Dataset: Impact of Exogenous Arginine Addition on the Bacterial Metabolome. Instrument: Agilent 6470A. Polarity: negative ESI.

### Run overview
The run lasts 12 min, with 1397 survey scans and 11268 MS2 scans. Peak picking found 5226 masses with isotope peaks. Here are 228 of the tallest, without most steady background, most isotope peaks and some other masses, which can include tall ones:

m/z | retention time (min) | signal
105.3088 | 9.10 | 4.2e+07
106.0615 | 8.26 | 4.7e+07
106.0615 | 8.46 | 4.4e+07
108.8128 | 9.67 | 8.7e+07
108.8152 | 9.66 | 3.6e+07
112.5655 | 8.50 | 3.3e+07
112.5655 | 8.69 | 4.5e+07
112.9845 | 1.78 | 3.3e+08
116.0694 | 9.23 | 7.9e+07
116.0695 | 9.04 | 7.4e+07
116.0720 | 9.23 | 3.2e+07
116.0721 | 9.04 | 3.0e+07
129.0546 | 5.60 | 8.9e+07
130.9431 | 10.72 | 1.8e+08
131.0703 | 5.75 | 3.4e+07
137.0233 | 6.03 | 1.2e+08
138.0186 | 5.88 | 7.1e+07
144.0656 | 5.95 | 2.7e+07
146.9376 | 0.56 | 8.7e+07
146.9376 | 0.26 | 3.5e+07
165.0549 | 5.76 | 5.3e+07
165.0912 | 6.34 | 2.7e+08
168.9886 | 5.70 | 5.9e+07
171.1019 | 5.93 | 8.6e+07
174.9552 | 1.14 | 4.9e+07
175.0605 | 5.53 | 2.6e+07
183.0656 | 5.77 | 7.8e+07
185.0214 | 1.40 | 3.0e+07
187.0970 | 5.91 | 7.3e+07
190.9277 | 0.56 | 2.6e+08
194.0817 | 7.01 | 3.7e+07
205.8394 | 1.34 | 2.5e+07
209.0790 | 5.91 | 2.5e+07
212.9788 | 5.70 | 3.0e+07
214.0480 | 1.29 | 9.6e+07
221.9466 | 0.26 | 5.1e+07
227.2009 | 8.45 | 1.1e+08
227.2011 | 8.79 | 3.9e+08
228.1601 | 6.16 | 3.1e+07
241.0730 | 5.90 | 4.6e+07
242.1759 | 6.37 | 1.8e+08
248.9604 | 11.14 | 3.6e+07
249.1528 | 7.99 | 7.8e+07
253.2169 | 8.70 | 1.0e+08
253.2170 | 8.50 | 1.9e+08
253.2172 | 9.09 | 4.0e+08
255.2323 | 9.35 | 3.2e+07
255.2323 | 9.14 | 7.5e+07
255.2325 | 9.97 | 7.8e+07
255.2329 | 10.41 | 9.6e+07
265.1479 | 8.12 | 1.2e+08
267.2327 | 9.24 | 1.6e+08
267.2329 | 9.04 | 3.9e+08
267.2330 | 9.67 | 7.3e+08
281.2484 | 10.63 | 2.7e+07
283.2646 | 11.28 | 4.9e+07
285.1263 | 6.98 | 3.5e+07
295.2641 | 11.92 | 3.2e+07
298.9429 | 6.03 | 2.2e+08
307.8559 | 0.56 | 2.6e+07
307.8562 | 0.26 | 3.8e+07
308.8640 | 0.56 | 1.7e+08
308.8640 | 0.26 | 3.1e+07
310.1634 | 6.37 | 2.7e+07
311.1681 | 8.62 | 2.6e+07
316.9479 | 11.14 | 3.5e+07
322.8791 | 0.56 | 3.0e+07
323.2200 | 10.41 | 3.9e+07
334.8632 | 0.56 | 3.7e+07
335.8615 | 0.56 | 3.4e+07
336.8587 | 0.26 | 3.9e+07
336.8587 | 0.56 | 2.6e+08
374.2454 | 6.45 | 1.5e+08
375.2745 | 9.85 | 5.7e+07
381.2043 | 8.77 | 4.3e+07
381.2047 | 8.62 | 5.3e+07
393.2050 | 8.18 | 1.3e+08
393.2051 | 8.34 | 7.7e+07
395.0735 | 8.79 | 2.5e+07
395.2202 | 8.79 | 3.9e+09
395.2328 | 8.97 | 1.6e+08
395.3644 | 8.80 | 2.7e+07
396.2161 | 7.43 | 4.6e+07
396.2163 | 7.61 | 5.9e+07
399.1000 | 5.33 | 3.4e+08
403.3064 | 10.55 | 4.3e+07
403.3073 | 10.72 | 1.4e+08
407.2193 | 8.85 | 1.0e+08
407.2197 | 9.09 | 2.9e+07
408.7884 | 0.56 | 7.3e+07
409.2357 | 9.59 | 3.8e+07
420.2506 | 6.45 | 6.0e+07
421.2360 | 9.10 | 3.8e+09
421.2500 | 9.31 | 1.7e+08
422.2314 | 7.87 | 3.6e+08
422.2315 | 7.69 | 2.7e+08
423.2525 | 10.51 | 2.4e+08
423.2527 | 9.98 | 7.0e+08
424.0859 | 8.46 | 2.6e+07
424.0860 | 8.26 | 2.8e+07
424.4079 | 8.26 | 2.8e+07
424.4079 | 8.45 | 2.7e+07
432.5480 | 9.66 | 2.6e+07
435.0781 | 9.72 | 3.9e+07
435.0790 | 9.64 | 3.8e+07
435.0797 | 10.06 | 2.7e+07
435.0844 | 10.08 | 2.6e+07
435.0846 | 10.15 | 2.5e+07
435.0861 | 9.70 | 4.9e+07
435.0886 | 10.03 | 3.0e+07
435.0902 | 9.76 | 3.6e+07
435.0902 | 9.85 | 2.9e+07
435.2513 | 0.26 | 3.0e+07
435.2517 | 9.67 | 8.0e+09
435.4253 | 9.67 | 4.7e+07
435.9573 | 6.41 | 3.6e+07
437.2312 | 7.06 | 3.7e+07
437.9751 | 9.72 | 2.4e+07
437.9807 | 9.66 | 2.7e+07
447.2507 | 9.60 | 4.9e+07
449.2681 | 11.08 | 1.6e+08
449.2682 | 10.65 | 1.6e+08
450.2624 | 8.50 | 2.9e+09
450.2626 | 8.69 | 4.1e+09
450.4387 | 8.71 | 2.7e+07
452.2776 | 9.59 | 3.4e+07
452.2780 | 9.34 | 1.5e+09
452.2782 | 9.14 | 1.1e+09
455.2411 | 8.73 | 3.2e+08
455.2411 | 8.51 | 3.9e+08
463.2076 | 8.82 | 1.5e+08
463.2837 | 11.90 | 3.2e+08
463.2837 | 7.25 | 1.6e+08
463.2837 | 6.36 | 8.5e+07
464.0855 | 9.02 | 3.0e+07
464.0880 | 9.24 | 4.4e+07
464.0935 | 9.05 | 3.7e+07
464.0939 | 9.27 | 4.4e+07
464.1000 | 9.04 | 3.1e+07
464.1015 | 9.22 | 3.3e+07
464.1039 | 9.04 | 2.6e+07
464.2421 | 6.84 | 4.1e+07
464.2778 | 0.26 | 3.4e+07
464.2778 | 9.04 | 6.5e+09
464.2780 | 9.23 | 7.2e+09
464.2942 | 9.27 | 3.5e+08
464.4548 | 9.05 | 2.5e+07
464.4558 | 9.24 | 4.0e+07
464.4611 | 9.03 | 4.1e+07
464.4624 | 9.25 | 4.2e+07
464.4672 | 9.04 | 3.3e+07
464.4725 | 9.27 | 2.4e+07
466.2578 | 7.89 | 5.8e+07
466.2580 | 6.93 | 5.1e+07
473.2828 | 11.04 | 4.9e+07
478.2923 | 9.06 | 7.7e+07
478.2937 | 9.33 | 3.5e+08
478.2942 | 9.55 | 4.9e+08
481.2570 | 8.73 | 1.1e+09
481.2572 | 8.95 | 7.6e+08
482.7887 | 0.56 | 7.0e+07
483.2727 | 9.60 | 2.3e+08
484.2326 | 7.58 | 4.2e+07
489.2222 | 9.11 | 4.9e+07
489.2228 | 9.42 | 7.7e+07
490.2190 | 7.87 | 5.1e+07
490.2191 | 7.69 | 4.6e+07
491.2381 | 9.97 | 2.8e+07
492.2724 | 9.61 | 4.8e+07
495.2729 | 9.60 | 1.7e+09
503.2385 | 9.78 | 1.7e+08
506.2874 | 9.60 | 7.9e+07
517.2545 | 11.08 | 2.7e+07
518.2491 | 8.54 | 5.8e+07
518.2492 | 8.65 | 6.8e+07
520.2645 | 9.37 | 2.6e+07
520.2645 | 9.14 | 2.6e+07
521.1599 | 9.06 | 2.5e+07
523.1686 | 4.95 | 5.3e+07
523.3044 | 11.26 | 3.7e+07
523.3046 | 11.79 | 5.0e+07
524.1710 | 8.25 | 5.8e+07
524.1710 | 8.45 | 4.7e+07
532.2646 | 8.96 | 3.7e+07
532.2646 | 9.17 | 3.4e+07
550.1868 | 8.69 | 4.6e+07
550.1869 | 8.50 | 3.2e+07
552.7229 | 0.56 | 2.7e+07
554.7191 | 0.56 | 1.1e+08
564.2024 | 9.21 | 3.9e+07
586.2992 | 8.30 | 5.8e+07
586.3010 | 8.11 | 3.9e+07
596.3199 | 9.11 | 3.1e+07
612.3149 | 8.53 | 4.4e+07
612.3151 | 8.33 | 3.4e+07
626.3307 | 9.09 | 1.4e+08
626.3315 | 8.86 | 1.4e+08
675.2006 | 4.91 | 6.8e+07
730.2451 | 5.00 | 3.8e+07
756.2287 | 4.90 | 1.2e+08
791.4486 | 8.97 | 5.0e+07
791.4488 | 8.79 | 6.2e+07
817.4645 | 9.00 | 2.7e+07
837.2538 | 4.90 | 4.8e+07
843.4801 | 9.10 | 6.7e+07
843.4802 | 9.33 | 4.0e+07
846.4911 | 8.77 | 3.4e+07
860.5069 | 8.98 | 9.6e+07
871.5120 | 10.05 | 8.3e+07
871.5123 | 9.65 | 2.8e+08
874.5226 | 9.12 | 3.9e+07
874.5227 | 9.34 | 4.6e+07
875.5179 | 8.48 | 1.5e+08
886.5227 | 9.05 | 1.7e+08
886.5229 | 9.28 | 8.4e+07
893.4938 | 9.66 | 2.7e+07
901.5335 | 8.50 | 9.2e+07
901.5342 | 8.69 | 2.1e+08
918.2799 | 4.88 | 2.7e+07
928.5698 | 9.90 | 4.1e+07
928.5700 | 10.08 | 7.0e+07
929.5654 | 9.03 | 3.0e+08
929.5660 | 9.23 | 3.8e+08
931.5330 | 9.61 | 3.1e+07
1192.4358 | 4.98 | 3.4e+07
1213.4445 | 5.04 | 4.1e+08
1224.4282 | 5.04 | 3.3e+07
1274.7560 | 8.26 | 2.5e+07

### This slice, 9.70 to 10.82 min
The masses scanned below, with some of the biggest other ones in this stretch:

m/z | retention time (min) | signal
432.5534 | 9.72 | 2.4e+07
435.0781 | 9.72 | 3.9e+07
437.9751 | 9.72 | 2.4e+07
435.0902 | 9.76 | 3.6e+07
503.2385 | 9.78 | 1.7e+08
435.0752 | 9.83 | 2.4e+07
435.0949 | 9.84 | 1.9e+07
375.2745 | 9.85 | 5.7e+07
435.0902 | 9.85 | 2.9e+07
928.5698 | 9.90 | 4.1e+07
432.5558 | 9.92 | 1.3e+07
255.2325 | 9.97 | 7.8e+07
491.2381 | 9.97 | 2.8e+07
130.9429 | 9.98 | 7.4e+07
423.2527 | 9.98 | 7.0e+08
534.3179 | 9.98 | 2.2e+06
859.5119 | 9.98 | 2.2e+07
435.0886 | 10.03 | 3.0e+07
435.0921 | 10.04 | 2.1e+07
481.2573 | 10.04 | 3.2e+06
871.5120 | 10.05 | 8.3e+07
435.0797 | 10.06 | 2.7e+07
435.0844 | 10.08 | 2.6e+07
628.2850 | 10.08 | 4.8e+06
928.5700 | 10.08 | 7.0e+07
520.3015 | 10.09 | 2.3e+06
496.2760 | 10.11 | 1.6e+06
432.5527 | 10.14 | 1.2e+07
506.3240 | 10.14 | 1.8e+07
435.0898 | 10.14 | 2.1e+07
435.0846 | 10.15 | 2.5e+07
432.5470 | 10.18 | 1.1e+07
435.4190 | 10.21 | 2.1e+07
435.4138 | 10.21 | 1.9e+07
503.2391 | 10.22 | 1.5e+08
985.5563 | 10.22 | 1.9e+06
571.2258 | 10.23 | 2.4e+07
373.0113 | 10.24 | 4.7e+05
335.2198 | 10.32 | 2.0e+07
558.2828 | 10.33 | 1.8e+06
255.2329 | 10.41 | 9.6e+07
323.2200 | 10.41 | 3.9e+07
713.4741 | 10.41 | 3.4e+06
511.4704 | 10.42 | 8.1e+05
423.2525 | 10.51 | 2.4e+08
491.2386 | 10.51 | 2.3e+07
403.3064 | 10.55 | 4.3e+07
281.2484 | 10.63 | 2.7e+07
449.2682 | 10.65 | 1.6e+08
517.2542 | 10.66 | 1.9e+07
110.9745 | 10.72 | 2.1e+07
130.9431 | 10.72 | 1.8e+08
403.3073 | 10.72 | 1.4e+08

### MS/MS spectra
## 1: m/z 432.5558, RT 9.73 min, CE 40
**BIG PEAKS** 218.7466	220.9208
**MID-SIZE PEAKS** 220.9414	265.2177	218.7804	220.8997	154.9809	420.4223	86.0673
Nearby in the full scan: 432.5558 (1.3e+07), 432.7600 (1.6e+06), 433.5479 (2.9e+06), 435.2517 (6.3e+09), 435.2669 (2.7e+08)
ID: Likely inorganic or metal-containing ion.

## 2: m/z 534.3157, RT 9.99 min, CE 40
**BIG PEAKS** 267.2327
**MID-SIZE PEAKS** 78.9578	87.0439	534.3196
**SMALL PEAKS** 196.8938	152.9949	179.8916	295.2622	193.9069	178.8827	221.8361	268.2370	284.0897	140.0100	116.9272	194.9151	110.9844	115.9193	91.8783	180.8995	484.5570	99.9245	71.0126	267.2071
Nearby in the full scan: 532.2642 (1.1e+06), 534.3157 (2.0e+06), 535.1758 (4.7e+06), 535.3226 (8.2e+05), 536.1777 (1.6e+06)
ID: Likely formula C26H50NO8P ([M-H]-, ion C26H49NO8P-). Likely class: Glycerophospholipids.
Assigned peaks: 78.9578 O3P- | 87.0439 C4H7O2- | 152.9949 C3H6O5P- | 267.2327 C17H31O2- | 295.2622 C19H35O2- | 534.3196 C26H49NO8P- (precursor)

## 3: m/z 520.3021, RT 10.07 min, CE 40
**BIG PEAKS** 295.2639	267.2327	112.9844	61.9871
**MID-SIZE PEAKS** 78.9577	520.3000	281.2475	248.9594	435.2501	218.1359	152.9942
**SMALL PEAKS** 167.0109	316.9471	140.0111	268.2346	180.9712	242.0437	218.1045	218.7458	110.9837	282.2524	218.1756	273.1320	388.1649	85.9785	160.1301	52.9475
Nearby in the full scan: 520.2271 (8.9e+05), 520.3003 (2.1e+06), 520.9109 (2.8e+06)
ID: Tentative composition C25H47NO8P-. This ion alone may not settle the call. The spectrum may be mixed.
Assigned peaks: 78.9577 O3P- | 110.9837 CH4O4P- | 140.0111 C2H7NO4P- | 152.9942 C3H6O5P- | 167.0109 C4H8O5P- | 267.2327 C17H31O2- | 281.2475 C18H33O2- | 295.2639 C19H35O2- | 435.2501 C21H40O7P- (loss of C4H7NO) | 520.3000 C25H47NO8P- (precursor)

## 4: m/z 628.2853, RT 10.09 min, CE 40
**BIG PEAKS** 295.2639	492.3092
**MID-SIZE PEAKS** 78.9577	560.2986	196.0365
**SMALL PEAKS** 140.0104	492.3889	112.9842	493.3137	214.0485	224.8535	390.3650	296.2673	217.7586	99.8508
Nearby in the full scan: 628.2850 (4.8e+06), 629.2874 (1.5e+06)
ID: Formula candidates: C30H47NO11P- 0.34.

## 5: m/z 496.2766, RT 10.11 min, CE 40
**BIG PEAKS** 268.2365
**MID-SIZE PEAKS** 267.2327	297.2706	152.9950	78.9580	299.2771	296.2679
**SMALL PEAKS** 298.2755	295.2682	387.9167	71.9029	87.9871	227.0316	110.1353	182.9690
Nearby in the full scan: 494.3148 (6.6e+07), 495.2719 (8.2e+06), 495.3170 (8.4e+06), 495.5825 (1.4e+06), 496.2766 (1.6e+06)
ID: Tentative composition C23H44O9P-. What was isolated is the M+1 isotope of that ion. The spectrum may be mixed.

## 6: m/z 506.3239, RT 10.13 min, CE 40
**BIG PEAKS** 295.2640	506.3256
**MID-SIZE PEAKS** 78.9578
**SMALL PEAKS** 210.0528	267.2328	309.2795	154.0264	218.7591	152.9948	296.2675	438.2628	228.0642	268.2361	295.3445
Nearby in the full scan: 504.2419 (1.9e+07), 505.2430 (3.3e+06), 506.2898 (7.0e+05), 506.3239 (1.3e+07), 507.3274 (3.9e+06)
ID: Tentative composition C25H49NO7P-.
Assigned peaks: 78.9578 O3P- | 154.0264 C3H9NO4P- | 210.0528 C6H13NO5P- | 267.2328 C17H31O2- | 295.2640 C19H35O2- | 309.2795 C20H37O2- | 506.3256 C25H49NO7P- (precursor)

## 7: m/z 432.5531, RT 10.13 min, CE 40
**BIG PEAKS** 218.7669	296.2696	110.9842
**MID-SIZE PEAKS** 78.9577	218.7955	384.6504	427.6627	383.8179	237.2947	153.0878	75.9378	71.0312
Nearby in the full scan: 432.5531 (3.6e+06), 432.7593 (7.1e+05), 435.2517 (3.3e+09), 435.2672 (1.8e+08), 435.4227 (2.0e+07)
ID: Likely inorganic or metal-containing ion.

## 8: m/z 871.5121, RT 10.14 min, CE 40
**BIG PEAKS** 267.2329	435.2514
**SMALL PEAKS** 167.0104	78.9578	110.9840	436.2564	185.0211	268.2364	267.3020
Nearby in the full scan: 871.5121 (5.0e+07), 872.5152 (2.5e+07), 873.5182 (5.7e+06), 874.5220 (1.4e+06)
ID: Tentative composition C42H81O14P2-. This ion alone may not settle the call.
Assigned peaks: 78.9578 O3P- | 110.9840 CH4O4P- | 167.0104 C4H8O5P- | 267.2329 C17H31O2-

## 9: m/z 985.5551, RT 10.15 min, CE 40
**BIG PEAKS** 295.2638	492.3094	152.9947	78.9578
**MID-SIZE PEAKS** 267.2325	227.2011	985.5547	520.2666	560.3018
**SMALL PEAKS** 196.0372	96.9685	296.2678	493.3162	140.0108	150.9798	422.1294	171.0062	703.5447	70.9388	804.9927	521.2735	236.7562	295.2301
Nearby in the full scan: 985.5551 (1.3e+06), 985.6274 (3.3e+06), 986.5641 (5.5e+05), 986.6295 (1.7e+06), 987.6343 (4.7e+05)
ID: Likely formula C23H44NO8P ([2M-H]-, ion C46H87N2O16P2-). Likely class: Glycerophospholipids. This ion alone may not settle the call. The spectrum may be mixed.
Assigned peaks: 78.9578 O3P- | 96.9685 H2O4P- | 152.9947 C3H6O5P- | 196.0372 C5H11NO5P- | 227.2011 C14H27O2- | 267.2325 C17H31O2- | 295.2638 C19H35O2- | 985.5547 C46H87N2O16P2- (precursor)

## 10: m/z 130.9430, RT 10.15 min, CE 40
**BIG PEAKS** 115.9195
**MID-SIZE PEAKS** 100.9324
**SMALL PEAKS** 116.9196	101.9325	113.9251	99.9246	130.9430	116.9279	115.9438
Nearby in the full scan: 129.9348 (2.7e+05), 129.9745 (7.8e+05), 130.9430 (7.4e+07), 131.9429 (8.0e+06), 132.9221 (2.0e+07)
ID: Likely inorganic or metal-containing ion.

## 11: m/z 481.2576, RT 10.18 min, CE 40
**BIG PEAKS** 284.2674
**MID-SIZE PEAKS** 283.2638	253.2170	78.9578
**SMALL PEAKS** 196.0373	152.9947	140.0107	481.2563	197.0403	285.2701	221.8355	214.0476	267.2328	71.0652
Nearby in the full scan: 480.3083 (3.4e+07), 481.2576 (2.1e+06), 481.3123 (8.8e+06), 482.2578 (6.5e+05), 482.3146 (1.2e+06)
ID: Ion formula C22H42O9P-; adduct and structure open. The spectrum may be mixed.

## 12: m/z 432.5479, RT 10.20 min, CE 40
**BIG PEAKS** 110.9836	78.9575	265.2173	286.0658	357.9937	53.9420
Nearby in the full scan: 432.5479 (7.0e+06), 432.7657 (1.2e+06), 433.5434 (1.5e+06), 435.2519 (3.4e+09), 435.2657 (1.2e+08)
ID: Likely inorganic or metal-containing ion.

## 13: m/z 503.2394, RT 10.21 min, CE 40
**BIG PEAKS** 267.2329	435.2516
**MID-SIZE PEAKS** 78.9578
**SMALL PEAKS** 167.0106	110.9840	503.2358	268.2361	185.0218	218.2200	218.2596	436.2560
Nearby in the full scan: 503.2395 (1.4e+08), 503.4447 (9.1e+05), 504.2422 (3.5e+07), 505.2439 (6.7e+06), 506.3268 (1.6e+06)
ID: Likely the lipid LPA 18:1 (C21H41O7P, [M-H+HCOONa]-). This ion alone may not settle the call.
Assigned peaks: 78.9578 O3P- | 267.2329 C17H31O2- | 435.2516 C21H40O7P- (loss of CHNaO2) | 503.2358 C22H41NaO9P- (precursor)

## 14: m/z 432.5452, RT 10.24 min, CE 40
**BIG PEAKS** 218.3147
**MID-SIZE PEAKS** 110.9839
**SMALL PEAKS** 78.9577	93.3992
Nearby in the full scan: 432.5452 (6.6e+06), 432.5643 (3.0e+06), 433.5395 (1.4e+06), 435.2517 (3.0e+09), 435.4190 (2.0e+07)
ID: Likely inorganic or metal-containing ion. This scan alone may not settle the call.

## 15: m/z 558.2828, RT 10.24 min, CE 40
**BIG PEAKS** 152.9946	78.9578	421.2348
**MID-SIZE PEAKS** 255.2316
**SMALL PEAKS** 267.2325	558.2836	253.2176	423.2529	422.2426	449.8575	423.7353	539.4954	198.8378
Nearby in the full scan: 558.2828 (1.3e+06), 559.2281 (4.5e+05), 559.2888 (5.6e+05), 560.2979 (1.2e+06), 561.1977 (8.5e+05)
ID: Tentatively the lipid LPS 21:4 (C27H46NO9P, [M-H]-).
Assigned peaks: 78.9578 O3P- | 152.9946 C3H6O5P- | 253.2176 C16H29O2- | 255.2316 C16H31O2- | 267.2325 C17H31O2- | 421.2348 C20H38O7P- | 422.2426 C23H37NO4P- | 558.2836 C27H45NO9P- (precursor)

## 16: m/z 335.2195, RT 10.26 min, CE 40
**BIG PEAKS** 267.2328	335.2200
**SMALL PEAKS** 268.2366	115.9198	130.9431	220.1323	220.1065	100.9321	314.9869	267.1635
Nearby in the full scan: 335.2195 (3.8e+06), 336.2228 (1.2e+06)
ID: Likely formula C18H34O4 ([M+Na-2H]-, ion C18H32NaO4-). This ion alone may not settle the call.
Assigned peaks: 267.2328 C17H31O2- (loss of CHNaO2) | 335.2200 C18H32NaO4- (precursor)

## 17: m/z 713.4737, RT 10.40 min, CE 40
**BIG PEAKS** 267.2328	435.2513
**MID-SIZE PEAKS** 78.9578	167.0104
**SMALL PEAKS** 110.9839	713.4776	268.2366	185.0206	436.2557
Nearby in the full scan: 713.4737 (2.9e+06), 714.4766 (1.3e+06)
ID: Tentative composition C39H70O9P-.
Assigned peaks: 78.9578 O3P- | 110.9839 CH4O4P- | 167.0104 C4H8O5P- | 267.2328 C17H31O2- | 435.2513 C21H40O7P- | 713.4776 C39H70O9P- (precursor)

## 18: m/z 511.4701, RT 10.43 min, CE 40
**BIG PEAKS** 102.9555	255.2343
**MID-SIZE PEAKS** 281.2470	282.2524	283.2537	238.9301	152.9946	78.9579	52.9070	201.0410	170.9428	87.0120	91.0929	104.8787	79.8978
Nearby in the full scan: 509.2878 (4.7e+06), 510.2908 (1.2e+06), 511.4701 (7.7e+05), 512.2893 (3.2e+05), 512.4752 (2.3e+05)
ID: Tentative composition C32H63O4-. This ion alone may not settle the call. Much of the strong signal is not assigned to this ion.

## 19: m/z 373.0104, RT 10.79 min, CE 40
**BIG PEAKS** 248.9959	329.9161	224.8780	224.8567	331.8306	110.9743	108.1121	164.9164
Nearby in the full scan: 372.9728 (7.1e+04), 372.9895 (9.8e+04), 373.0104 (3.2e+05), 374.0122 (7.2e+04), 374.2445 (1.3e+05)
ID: Likely inorganic or metal-containing ion.

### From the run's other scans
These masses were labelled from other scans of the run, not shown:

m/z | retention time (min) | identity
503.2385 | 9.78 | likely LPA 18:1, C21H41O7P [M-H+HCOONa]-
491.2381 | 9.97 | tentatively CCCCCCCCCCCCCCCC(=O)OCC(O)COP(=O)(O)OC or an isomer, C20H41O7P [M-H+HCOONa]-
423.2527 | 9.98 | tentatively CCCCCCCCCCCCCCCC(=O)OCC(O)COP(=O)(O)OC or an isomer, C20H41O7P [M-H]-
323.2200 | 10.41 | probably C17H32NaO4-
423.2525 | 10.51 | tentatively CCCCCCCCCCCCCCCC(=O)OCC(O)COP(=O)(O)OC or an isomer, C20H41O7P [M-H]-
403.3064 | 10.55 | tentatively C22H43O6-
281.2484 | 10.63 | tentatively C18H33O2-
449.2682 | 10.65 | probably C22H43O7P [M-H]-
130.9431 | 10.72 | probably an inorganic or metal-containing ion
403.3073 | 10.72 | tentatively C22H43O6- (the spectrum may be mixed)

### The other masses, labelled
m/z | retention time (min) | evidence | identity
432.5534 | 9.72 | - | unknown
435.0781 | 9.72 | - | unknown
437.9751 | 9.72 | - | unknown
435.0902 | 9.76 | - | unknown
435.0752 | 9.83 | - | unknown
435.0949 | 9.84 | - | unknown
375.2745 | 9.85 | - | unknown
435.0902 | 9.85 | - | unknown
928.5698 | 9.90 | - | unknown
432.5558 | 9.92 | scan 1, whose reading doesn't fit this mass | unknown
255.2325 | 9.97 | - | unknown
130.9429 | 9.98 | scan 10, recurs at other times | probably an inorganic or metal-containing ion (perhaps background, or a peak's tail)
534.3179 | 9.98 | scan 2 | probably C26H50NO8P [M-H]-
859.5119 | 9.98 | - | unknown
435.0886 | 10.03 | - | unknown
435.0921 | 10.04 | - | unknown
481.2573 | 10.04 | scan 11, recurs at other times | probably C22H42O9P- (the spectrum may be mixed) (perhaps background, or a peak's tail)
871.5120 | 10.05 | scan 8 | tentatively C42H81O14P2-
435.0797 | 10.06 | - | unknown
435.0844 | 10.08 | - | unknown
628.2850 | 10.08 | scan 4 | unknown
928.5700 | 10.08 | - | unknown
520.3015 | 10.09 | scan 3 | tentatively C25H47NO8P- (the spectrum may be mixed)
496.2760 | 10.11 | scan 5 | perhaps an isotope peak of C23H44O9P-
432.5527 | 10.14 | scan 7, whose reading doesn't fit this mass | unknown
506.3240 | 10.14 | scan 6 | tentatively C25H49NO7P-
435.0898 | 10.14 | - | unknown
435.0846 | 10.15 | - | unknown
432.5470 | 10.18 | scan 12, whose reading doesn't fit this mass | unknown
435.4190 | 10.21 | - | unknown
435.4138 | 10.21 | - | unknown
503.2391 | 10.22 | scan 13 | likely LPA 18:1, C21H41O7P [M-H+HCOONa]-
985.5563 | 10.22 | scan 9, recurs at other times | probably C23H44NO8P [2M-H]- (the spectrum may be mixed) (perhaps background, or a peak's tail)
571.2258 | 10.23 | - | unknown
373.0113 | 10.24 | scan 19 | probably an inorganic or metal-containing ion
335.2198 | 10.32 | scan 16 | probably C18H34O4 [M+Na-2H]-
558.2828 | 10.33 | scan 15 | tentatively LPS 21:4, C27H46NO9P [M-H]-
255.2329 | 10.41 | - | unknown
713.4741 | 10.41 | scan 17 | tentatively C39H70O9P-
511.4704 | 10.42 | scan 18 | tentatively C32H63O4- (the spectrum may be mixed)
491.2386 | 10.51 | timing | probably [M-H+HCOONa]- of the molecule that gives 423.2525 (tentatively CCCCCCCCCCCCCCCC(=O)OCC(O)COP(=O)(O)OC or an isomer)
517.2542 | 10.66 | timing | probably [M-H+HCOONa]- of the molecule that gives 449.2682 (C22H43O7P)
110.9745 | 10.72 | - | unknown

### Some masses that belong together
- At 10.51 min, 2 masses probably come from one molecule, tentatively CCCCCCCCCCCCCCCC(=O)OCC(O)COP(=O)(O)OC or an isomer (C20H41O7P): 423.2525 [M-H]- and 491.2386 [M-H+HCOONa]-.
- At 10.65 min, 2 masses probably come from one molecule, C22H43O7P: 449.2682 [M-H]- and 517.2542 [M-H+HCOONa]-.